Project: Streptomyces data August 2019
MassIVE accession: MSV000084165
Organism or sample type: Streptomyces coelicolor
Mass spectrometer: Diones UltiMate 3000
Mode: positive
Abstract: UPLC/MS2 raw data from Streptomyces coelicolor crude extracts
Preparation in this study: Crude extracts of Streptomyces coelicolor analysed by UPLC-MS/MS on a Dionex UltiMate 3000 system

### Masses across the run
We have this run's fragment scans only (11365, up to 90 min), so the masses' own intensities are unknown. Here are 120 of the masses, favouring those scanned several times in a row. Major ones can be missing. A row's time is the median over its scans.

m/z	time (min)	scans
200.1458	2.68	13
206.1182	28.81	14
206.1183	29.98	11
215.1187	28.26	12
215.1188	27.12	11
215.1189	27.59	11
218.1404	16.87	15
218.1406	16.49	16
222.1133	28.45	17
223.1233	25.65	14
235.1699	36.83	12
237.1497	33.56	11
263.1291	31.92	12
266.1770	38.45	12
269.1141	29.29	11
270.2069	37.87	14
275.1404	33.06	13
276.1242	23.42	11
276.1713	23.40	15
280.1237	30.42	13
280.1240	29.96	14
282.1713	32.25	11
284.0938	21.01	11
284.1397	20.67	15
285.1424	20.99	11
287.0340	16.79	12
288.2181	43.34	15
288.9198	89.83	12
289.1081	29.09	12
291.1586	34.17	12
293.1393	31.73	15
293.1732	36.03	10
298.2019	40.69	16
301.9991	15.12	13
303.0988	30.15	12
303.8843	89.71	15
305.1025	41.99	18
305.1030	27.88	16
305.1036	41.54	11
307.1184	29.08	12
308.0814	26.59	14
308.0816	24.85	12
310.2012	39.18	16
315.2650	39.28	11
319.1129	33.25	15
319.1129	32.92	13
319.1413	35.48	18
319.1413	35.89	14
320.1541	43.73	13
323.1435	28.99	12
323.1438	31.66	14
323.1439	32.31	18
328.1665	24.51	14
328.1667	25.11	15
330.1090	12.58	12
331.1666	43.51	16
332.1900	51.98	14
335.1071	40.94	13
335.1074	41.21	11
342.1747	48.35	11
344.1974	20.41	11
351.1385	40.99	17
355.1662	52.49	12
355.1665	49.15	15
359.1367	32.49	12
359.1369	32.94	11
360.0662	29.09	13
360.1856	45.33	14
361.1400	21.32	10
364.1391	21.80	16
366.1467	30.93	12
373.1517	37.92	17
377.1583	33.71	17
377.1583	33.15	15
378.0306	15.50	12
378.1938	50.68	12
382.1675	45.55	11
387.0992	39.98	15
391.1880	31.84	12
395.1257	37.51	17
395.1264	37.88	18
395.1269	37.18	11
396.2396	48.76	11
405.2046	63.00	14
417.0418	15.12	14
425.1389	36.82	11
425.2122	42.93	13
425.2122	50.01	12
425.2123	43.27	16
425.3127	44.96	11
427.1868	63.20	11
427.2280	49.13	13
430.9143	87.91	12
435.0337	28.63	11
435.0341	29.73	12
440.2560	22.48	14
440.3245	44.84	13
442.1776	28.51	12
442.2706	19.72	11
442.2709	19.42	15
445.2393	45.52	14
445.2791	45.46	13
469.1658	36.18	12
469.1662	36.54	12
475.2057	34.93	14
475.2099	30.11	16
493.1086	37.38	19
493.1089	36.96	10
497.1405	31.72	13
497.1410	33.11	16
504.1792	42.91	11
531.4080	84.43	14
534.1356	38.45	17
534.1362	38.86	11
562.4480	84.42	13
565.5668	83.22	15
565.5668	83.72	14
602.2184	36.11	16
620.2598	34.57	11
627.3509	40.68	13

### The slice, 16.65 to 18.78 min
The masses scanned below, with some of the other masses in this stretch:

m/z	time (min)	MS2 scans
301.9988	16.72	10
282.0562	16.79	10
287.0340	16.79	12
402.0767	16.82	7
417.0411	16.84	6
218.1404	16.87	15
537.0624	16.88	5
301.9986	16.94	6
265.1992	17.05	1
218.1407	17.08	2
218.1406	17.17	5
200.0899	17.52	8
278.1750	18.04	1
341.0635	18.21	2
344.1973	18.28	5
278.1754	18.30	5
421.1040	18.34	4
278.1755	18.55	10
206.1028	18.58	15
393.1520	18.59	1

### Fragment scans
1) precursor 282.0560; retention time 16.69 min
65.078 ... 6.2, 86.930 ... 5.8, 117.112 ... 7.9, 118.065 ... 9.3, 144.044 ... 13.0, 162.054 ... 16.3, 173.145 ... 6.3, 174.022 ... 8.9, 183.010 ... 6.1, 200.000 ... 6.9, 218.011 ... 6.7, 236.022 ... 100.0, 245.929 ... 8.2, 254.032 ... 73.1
By mass alone: 118.065 C8H8N+, 117.112 C4H13N4+.

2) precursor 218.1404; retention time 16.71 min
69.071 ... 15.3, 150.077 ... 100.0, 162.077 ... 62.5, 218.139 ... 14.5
[M+H]+ of C11H15N5; best candidate, uncertain: 9-methyl-N-(3-methylbut-2-enyl)purin-6-amine, CC(C)=CCNc1ncnc2c1ncn2C.
Possible structures for C11H15N5 [M+H]+ (probability):
9-methyl-N-(3-methylbut-2-enyl)purin-6-amine, CC(C)=CCNc1ncnc2c1ncn2C: 0.51
CC(C)=CCNc1ncnc2c1cnn2C: 0.07
7-methyl-N-(3-methylbut-2-enyl)purin-6-amine, CC(C)=CCNc1ncnc2ncn(C)c12: 0.07
none of these: 0.35
Assigned peaks:
69.071: C5H9+
150.077: C6H8N5+ loss of C5H8
162.077: C7H8N5+ loss of C4H8
218.139: C11H16N5+ (precursor)

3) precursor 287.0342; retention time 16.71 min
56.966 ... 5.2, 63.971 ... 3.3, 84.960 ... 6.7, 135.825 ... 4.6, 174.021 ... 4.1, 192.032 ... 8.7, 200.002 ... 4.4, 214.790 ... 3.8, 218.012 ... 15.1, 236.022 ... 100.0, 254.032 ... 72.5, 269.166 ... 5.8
Candidate ion formulas, none certain: C11H12O7P+ 0.20.

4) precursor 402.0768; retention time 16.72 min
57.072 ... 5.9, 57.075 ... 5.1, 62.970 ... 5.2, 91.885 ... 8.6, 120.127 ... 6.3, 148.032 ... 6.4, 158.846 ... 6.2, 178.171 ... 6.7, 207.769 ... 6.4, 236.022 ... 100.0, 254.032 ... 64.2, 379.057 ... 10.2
Candidate ion formulas, none certain: C18H16N3O6S+ 0.09.

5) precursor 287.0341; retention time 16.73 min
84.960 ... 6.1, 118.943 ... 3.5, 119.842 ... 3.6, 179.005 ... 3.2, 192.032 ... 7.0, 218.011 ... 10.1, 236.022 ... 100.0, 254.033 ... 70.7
Candidate ion formulas, none certain: C10H11N2O6S+ 0.65. The first would be C10H10N2O6S as [M+H]+.

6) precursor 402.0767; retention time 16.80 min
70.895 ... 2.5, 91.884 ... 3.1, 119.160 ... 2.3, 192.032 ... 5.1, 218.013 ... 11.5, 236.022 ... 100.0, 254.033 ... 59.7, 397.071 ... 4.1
Candidate ion formulas, none certain: C18H16N3O6S+ 0.27.

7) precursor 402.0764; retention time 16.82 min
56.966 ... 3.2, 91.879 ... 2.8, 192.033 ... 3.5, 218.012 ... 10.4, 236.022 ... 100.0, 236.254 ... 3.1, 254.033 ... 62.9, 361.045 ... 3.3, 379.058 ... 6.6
Candidate ion formulas, none certain: C18H16N3O6S+ 0.27.

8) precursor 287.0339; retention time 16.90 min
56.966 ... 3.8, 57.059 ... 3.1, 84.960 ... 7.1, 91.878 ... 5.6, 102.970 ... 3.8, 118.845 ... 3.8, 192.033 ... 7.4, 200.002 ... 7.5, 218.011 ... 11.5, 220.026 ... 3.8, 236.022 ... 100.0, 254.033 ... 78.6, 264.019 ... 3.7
Candidate ion formulas, none certain: C10H11N2O6S+ 0.59. The first would be C10H10N2O6S as [M+H]+. If C10H11N2O6S+: peaks explained: 218.011 C7H8NO5S+, 200.002 C7H6NO4S+.

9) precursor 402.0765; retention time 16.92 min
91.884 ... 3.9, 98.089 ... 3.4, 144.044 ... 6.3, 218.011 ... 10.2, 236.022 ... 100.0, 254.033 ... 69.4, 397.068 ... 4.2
Candidate ion formulas, none certain: C18H16N3O6S+ 0.31.

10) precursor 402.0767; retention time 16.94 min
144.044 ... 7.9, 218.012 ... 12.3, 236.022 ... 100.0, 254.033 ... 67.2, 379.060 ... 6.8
Candidate ion formulas, none certain: C18H16N3O6S+ 0.23.

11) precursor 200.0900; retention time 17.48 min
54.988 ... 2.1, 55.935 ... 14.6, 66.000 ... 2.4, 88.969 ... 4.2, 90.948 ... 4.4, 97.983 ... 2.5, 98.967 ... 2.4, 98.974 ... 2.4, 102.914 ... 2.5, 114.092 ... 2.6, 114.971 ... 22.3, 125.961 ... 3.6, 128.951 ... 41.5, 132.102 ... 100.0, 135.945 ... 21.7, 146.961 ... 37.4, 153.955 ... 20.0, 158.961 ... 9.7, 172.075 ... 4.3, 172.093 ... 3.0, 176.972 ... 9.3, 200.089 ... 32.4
Reads as inorganic or metal-containing ion.

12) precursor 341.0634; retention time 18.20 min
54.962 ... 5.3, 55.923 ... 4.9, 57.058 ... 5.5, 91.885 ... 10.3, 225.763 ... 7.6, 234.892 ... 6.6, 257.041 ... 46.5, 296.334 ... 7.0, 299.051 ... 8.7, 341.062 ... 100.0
Best ion formula, uncertain: C16H14NaO7+.
Assigned peaks:
257.041: C12H10NaO5+ loss of C4H4O2
299.051: C14H12NaO6+ loss of C2H2O
341.062: C16H14NaO7+ (precursor)

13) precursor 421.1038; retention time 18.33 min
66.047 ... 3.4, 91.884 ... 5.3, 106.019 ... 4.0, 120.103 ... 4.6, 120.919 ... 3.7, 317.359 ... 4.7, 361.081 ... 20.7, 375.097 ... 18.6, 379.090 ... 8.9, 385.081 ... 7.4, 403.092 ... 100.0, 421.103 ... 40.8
Ion C22H17N2O7+, likely [M+H]+ of C22H16N2O7; structure open.
Assigned peaks:
361.081: C20H13N2O5+ loss of C2H4O2
375.097: C21H15N2O5+ loss of CH2O2
379.090: C20H15N2O6+ loss of C2H2O
385.081: C22H13N2O5+ loss of 2 H2O
403.092: C22H15N2O6+ loss of H2O
421.103: C22H17N2O7+ (precursor)

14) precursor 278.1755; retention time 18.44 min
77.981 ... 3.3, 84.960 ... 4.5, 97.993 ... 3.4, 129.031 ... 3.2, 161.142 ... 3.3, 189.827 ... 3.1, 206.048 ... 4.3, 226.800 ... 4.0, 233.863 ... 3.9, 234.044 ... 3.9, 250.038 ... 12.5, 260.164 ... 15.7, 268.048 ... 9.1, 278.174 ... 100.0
Ion C16H24NO3+, likely [M+H]+ of C16H23NO3; structure open.

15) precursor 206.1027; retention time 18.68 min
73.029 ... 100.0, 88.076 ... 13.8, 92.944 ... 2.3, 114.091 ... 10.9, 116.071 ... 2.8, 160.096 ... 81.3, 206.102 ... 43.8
Ion C8H16NO5+, likely [M+H]+ of C8H15NO5; structure open.
Possible structures for C8H15NO5 [M+H]+ (probability):
O=COCCN(CCO)CCOC=O (in silico): 0.12
none of these: 0.88
Assigned peaks:
73.029: C3H5O2+
88.076: C4H10NO+
114.091: C6H12NO+ loss of C2H4O4
160.096: C7H14NO3+ loss of CH2O2
206.102: C8H16NO5+ (precursor)

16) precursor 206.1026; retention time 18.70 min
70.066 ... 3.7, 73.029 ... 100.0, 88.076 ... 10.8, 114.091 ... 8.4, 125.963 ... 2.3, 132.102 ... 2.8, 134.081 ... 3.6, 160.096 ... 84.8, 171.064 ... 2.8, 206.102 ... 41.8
Ion C8H16NO5+, likely [M+H]+ of C8H15NO5; structure open. Likely class: Carboxylic acids and derivatives.
Possible structures for C8H15NO5 [M+H]+ (probability):
O=COCCN(CCO)CCOC=O (in silico): 0.12
none of these: 0.88
Assigned peaks:
73.029: C3H5O2+
88.076: C4H10NO+
114.091: C6H12NO+ loss of C2H4O4
160.096: C7H14NO3+ loss of CH2O2
206.102: C8H16NO5+ (precursor)

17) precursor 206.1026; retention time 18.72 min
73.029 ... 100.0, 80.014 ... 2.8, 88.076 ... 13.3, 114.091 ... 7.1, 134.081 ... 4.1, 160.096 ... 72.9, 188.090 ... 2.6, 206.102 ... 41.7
Ion C8H16NO5+, likely [M+H]+ of C8H15NO5; structure open.
Possible structures for C8H15NO5 [M+H]+ (probability):
O=COCCN(CCO)CCOC=O (in silico): 0.12
none of these: 0.88
Assigned peaks:
73.029: C3H5O2+
88.076: C4H10NO+
114.091: C6H12NO+ loss of C2H4O4
134.081: C5H12NO3+ loss of C3H4O2
160.096: C7H14NO3+ loss of CH2O2
206.102: C8H16NO5+ (precursor)

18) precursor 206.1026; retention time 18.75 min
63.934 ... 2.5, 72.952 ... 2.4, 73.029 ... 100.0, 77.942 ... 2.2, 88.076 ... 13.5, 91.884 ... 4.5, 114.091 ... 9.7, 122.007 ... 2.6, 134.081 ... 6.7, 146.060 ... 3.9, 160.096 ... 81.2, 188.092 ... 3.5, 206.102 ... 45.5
Ion C8H16NO5+, likely [M+H]+ of C8H15NO5; structure open. Likely class: Carboxylic acids and derivatives.
Possible structures for C8H15NO5 [M+H]+ (probability):
O=COCCN(CCO)CCOC=O (in silico): 0.12
none of these: 0.88
Assigned peaks:
73.029: C3H5O2+
88.076: C4H10NO+
114.091: C6H12NO+ loss of C2H4O4
134.081: C5H12NO3+ loss of C3H4O2
160.096: C7H14NO3+ loss of CH2O2
206.102: C8H16NO5+ (precursor)

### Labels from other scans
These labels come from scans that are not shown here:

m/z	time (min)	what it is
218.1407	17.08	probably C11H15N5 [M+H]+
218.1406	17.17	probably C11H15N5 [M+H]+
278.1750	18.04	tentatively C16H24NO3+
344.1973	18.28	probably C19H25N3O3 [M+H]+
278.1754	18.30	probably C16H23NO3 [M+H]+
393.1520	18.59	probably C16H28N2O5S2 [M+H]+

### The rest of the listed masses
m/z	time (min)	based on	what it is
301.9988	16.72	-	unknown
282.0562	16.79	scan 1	unknown
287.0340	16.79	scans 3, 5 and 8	unknown
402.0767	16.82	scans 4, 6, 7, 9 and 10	unknown
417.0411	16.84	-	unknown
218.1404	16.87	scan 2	tentatively 9-methyl-N-(3-methylbut-2-enyl)purin-6-amine, C11H15N5 [M+H]+
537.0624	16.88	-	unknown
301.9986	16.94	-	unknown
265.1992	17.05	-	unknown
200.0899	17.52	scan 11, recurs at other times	probably an inorganic or metal-containing ion (perhaps background, or a peak's tail)
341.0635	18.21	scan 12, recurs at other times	tentatively C16H14NaO7+ (perhaps background, or a peak's tail)
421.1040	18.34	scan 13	probably C22H16N2O7 [M+H]+
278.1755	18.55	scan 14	probably C16H23NO3 [M+H]+
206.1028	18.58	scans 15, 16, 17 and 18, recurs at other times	probably C8H15NO5 [M+H]+ (perhaps background, or a peak's tail)